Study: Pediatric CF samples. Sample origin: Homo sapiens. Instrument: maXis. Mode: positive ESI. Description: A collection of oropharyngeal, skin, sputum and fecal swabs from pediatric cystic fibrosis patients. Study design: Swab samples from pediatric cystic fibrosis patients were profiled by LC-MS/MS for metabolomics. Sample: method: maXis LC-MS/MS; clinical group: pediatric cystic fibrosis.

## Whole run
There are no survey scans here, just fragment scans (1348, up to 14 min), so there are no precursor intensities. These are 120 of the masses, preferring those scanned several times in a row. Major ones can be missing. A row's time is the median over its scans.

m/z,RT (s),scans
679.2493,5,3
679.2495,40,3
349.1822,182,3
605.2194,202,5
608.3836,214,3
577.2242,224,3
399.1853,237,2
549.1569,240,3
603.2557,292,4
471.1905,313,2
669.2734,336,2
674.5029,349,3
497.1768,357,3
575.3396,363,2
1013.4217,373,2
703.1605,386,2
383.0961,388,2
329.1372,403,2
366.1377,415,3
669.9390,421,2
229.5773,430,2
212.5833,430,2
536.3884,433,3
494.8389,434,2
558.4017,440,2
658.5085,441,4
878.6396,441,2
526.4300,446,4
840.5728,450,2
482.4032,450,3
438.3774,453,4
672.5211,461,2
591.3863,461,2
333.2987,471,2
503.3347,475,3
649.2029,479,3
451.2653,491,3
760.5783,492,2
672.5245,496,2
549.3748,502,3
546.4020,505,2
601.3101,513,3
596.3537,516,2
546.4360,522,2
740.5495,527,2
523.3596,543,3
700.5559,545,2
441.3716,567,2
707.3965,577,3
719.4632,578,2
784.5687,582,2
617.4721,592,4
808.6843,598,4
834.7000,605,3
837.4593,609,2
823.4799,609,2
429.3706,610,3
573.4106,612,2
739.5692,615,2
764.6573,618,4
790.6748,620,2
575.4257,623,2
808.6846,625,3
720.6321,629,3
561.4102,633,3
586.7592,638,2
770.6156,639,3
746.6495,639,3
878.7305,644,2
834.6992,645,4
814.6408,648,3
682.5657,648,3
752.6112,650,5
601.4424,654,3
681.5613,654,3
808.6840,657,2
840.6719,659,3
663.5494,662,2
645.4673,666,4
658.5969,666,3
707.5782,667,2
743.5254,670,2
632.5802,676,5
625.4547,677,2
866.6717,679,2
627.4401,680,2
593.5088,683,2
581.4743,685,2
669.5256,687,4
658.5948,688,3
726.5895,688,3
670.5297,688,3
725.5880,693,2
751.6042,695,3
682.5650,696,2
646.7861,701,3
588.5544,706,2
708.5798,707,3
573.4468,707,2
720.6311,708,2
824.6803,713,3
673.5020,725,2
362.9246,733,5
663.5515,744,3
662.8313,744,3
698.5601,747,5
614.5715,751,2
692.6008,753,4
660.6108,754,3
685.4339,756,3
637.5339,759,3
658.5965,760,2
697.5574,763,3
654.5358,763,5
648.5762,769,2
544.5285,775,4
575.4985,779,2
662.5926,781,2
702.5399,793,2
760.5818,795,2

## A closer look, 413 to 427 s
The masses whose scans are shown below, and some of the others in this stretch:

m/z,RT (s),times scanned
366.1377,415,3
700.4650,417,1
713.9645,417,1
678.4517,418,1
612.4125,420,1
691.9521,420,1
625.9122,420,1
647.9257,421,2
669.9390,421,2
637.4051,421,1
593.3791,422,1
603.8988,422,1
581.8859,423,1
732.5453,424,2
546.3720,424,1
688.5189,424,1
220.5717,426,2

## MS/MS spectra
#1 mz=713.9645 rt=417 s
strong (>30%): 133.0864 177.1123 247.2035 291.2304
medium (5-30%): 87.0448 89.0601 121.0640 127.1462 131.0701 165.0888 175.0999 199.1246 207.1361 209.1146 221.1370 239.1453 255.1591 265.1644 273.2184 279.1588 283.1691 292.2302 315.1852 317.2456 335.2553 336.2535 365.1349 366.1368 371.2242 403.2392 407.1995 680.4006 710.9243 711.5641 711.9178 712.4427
Fragments with one fitting formula: 131.0701 C6H11O3+, 89.0601 C4H9O2+. No confident formula. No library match.

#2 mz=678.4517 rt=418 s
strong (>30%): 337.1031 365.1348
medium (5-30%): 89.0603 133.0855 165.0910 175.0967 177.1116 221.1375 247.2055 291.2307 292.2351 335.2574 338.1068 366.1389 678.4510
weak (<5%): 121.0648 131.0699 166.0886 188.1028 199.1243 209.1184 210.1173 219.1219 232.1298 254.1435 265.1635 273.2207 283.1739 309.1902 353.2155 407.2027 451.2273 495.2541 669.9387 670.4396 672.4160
Fragments with one fitting formula: 133.0855 C6H13O3+, 89.0603 C4H9O2+. Often a marker: 133.0855 (polyethylene glycol unit); isomers are possible. No confident formula. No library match.

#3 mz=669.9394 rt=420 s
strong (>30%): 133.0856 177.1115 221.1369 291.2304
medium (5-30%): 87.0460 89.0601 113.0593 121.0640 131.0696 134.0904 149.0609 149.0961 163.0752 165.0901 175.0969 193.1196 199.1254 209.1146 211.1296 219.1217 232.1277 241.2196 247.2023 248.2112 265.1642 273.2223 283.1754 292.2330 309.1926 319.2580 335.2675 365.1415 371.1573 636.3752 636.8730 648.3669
Fragments with one fitting formula: 149.0961 C10H13O+, 133.0856 C6H13O3+, 89.0601 C4H9O2+. Often a marker: 133.0856 (polyethylene glycol unit), 89.0601 (polyethylene glycol unit); isomers are possible. No confident formula. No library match.

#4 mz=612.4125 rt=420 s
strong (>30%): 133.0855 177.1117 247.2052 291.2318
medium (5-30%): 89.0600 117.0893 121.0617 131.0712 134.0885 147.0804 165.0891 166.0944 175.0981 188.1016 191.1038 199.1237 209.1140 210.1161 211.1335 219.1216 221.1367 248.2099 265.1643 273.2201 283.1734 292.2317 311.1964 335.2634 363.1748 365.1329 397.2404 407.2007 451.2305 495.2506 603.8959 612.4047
Fragments with one fitting formula: 133.0855 C6H13O3+, 89.0600 C4H9O2+. Often a marker: 133.0855 (polyethylene glycol unit), 89.0600 (polyethylene glycol unit); isomers are possible. No confident formula. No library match.

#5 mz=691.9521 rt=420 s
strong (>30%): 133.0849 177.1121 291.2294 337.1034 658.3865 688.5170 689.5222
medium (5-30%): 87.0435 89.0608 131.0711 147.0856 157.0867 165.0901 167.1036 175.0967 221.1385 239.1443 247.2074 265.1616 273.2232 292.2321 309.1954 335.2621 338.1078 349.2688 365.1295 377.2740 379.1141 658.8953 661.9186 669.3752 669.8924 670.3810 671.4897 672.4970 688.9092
Fragments with one fitting formula: 87.0435 C4H7O2+. No confident formula. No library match.

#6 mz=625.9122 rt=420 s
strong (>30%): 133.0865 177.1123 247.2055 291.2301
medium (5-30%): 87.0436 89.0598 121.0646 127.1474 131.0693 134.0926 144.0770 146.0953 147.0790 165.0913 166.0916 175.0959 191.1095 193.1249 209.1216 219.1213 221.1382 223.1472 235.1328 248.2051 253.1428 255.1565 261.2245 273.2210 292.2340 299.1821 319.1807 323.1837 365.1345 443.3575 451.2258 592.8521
Fragments with one fitting formula: 165.0913 C10H13O2+, 146.0953 C10H12N+, 127.1474 C9H19+, 121.0646 C8H9O+, 89.0598 C4H9O2+, 87.0436 C4H7O2+. Often a marker: 89.0598 (polyethylene glycol unit); isomers are possible. No confident formula. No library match.

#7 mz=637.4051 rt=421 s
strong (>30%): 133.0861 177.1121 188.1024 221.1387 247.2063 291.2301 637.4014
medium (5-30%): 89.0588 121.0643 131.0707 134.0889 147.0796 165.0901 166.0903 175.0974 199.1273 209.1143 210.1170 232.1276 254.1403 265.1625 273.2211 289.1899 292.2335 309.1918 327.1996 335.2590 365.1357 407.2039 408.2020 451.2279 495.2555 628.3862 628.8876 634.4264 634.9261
Fragments with one fitting formula: 133.0861 C6H13O3+, 131.0707 C6H11O3+, 89.0588 C4H9O2+. Often a marker: 133.0861 (polyethylene glycol unit), 89.0588 (polyethylene glycol unit); isomers are possible. No confident formula. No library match.

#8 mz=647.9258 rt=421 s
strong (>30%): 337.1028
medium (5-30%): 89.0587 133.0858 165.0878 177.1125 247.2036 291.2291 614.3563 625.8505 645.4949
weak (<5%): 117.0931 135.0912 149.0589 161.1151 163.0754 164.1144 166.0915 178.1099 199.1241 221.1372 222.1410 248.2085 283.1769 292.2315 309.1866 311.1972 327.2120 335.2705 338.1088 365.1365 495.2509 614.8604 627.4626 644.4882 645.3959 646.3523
Fragments with one fitting formula: 133.0858 C6H13O3+, 89.0587 C4H9O2+. Often a marker: 133.0858 (polyethylene glycol unit); isomers are possible. No confident formula. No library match.

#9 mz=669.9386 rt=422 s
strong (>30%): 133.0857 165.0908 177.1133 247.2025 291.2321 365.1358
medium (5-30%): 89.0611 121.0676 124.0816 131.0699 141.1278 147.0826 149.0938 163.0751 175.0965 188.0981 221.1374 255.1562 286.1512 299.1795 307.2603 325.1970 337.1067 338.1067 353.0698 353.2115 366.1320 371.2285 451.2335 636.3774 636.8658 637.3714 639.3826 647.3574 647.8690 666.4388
Fragments with one fitting formula: 141.1278 C9H17O+, 133.0857 C6H13O3+, 131.0699 C6H11O3+. Often a marker: 133.0857 (polyethylene glycol unit); isomers are possible. No confident formula. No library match.

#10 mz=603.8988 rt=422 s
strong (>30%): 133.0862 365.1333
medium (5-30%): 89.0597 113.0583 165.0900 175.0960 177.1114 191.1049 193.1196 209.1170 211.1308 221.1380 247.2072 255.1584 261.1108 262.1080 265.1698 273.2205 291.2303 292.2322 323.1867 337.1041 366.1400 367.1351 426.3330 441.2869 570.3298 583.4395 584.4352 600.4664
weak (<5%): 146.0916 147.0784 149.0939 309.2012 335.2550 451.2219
Fragments with one fitting formula: 133.0862 C6H13O3+, 89.0597 C4H9O2+. Often a marker: 133.0862 (polyethylene glycol unit); isomers are possible. No confident formula. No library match.

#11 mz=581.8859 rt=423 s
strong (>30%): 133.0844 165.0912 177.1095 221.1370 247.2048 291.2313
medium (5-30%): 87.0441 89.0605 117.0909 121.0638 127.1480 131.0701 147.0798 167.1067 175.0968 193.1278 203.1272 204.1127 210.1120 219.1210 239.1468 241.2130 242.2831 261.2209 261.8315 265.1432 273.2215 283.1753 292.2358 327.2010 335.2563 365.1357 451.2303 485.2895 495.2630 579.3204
Fragments with one fitting formula: 167.1067 C10H15O2+, 165.0912 C10H13O2+, 131.0701 C6H11O3+, 127.1480 C9H19+, 117.0909 C6H13O2+, 87.0441 C4H7O2+. No confident formula. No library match.

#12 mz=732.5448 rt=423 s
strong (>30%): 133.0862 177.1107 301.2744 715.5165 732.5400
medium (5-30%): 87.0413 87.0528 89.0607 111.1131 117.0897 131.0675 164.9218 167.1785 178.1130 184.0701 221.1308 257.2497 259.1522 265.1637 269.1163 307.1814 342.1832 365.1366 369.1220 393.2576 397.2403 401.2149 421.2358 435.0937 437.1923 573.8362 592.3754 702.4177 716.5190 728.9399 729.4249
Ion C36H78NO13+, likely [M+NH4]+ of C36H74O13; structure open. Confidence 0.88. Likely class: Organooxygen compounds.
Peaks:
- m/z 732.5400 C36H78NO13+ (precursor)
- m/z 715.5165 C36H75O13+ loss of NH3
- m/z 401.2149 C20H33O8+
- m/z 397.2403 C18H37O9+
- m/z 301.2744 C18H37O3+
- m/z 269.1163 C17H17O3+
- m/z 265.1637 C12H25O6+
- m/z 259.1522 C13H23O5+
- m/z 221.1308 C17H17+
- m/z 177.1107 C8H17O4+
- m/z 167.1785 C12H23+
- m/z 133.0862 C6H13O3+
- m/z 117.0897 C6H13O2+
Chance of each structure for C36H74O13 [M+NH4]+:
- CCCCCCCCCCCCOCCOCCOCCOCCOCCOCCOCCOCCOCCOCCOCCOCCO (44%)
- CCCCCCCCOCCOCCOCCOCCOCCOCCOCCOCCOCCOCCOCCOCCOCCCC (4%)
- CCCCCCOCCOCCOCCOCCOCCOCCOCCOCCOCCOCCOCCOCCOCCCCCC (4%)
- CCCCCCCOCCOCCOCCOCCOCCOCCOCCOCCOCCOCCOCCOCCOCCCCC (4%)
- CCCCCCCCCCCCC(O)COCCOCCOCCOCCOCCOCCOCCOCCOCCOCCOCCO (3%)
- not listed (41%)

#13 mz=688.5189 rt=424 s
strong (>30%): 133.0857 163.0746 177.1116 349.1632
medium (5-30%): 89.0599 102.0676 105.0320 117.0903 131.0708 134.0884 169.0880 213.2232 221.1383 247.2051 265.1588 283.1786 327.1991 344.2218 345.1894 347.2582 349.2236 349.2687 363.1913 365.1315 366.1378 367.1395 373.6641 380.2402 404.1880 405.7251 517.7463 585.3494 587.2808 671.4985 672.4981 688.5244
Ion C34H74NO12+, likely [M+NH4]+ of C34H70O12; structure open. Confidence 0.75. Likely class: Organooxygen compounds.
Peaks:
- m/z 688.5244 C34H74NO12+ (precursor)
- m/z 347.2582 C22H35O3+
- m/z 345.1894 C17H29O7+
- m/z 344.2218 C21H30NO3+
- m/z 327.1991 C14H31O8+
- m/z 265.1588 C19H21O+
- m/z 247.2051 C17H27O+
- m/z 221.1383 C10H21O5+
- m/z 177.1116 C8H17O4+
- m/z 163.0746 C10H11O2+
- m/z 133.0857 C6H13O3+
- m/z 131.0708 C6H11O3+
- m/z 117.0903 C6H13O2+
- m/z 89.0599 C4H9O2+
Chance of each structure for C34H70O12 [M+NH4]+:
- CCCCCCCCCCCCOCCOCCOCCOCCOCCOCCOCCOCCOCCOCCOCCO (19%)
- not listed (81%)

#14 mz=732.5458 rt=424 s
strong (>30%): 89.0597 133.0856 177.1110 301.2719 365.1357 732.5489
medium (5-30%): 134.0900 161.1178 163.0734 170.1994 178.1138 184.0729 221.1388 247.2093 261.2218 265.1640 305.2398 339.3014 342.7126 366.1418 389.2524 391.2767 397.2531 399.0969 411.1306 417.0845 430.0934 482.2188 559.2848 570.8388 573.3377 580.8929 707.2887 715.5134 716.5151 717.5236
Ion C36H78NO13+, likely [M+NH4]+ of C36H74O13; structure open. Confidence 0.81. Likely class: Organooxygen compounds.
Peaks:
- m/z 732.5489 C36H78NO13+ (precursor)
- m/z 716.5151 C35H74NO13+ loss of CH4
- m/z 389.2524 C20H37O7+
- m/z 301.2719 C18H37O3+
- m/z 265.1640 C12H25O6+
- m/z 261.2218 C18H29O+
- m/z 221.1388 C10H21O5+
- m/z 177.1110 C8H17O4+
- m/z 133.0856 C6H13O3+
- m/z 89.0597 C4H9O2+
Chance of each structure for C36H74O13 [M+NH4]+:
- CCCCCCCCCCCCOCCOCCOCCOCCOCCOCCOCCOCCOCCOCCOCCOCCO (48%)
- CCCCCCCOCCOCCOCCOCCOCCOCCOCCOCCOCCOCCOCCOCCOCCCCC (4%)
- CCCCCCOCCOCCOCCOCCOCCOCCOCCOCCOCCOCCOCCOCCOCCCCCC (3%)
- not listed (45%)

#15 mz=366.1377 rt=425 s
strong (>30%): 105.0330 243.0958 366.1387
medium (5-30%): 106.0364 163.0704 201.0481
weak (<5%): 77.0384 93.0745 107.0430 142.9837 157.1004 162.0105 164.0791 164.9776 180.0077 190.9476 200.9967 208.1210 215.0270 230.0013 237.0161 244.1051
Ion formula probably C14H24NO10+. Possibly formed in the source. Confidence 0.57.
Peaks:
- m/z 366.1387 C14H24NO10+ (precursor)
- m/z 105.0330 C7H5O+
- m/z 77.0384 C6H5+

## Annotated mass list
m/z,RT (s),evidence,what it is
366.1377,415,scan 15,tentatively C14H24NO10+
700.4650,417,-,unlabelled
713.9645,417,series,"probably an ethoxylated polymer, one of a series with steps of C2H4O"
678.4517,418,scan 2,unlabelled
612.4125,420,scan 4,unlabelled
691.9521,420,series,"probably an ethoxylated polymer, one of a series with steps of C2H4O"
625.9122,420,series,"probably an ethoxylated polymer, one of a series with steps of C2H4O"
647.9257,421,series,"probably an ethoxylated polymer, one of a series with steps of C2H4O"
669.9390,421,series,"probably an ethoxylated polymer, one of a series with steps of C2H4O"
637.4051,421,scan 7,unlabelled
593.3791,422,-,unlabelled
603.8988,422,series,"probably an ethoxylated polymer, one of a series with steps of C2H4O"
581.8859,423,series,"probably an ethoxylated polymer, one of a series with steps of C2H4O"
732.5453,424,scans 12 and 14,probably C36H74O13 [M+NH4]+
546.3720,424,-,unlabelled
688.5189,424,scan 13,probably C34H70O12 [M+NH4]+
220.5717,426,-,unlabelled